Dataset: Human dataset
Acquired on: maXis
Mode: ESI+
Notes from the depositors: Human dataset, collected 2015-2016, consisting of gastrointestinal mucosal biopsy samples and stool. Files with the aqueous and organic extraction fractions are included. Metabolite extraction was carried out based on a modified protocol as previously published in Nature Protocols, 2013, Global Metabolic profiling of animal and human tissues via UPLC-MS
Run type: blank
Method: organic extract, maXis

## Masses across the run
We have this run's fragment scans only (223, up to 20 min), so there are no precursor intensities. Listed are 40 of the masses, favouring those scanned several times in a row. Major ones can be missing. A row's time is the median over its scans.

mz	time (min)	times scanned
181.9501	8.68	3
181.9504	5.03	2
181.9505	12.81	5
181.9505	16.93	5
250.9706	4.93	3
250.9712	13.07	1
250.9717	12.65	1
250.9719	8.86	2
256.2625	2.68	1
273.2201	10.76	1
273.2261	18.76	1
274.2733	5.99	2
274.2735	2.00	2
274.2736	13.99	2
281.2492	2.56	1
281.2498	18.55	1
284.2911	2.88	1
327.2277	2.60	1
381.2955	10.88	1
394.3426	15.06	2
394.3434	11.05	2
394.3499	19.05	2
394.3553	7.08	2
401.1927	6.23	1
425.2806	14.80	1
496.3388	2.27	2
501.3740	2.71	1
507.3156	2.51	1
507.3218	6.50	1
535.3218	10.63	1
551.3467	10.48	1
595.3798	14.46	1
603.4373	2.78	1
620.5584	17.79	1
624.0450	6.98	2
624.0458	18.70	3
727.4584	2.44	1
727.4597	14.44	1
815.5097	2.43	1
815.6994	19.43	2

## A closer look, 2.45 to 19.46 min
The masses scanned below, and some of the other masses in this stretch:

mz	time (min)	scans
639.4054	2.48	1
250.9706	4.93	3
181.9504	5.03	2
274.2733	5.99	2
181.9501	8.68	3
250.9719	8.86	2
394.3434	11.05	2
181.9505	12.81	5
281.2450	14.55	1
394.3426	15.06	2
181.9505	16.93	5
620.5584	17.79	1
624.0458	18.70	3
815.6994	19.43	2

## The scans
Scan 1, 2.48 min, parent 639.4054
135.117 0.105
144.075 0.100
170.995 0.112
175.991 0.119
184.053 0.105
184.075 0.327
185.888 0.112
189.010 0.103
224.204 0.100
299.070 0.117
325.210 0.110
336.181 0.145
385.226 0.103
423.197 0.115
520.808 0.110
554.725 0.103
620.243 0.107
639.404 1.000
No annotation.

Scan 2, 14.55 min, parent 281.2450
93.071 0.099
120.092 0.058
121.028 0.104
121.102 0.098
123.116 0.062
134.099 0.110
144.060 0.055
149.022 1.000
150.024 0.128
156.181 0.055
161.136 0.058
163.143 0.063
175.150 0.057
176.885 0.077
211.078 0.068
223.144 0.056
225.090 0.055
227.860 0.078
Best ion formula, uncertain: C18H33O2+. A better scan would help confirm this. Some main peaks are unassigned, so the spectrum may be mixed.

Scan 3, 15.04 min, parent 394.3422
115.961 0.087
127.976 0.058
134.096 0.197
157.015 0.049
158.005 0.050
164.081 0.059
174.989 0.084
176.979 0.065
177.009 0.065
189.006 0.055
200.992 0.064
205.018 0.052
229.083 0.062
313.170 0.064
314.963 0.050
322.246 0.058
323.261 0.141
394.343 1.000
Best ion formula, uncertain: C28H44N+. A better scan would help confirm this.

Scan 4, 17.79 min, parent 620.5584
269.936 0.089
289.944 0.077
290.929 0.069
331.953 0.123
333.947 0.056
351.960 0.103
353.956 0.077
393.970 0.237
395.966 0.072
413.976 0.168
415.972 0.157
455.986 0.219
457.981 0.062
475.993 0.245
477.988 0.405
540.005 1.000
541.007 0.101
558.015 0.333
Likely inorganic or metal-containing ion. Confidence 0.80.

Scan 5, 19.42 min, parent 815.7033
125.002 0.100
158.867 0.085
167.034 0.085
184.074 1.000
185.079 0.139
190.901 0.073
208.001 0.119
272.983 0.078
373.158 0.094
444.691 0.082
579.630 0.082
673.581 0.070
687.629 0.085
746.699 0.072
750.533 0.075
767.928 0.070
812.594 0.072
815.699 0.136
C47H96N2O6P+; most likely C47H95N2O6P as [M+H]+. No structure assigned. Confidence 0.75. Likely class: Sphingolipids.

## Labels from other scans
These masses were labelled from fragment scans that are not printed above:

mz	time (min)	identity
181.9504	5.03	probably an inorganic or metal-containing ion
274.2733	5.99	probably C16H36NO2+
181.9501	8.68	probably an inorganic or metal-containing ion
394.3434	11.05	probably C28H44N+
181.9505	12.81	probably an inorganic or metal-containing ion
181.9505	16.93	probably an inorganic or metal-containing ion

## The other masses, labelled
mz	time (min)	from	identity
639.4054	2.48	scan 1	unknown
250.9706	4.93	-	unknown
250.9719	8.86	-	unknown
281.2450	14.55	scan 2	tentatively C18H33O2+ (the spectrum may be mixed)
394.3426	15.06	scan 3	tentatively C28H44N+
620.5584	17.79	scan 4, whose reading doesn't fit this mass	unknown
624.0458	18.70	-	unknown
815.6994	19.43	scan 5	probably C47H95N2O6P [M+H]+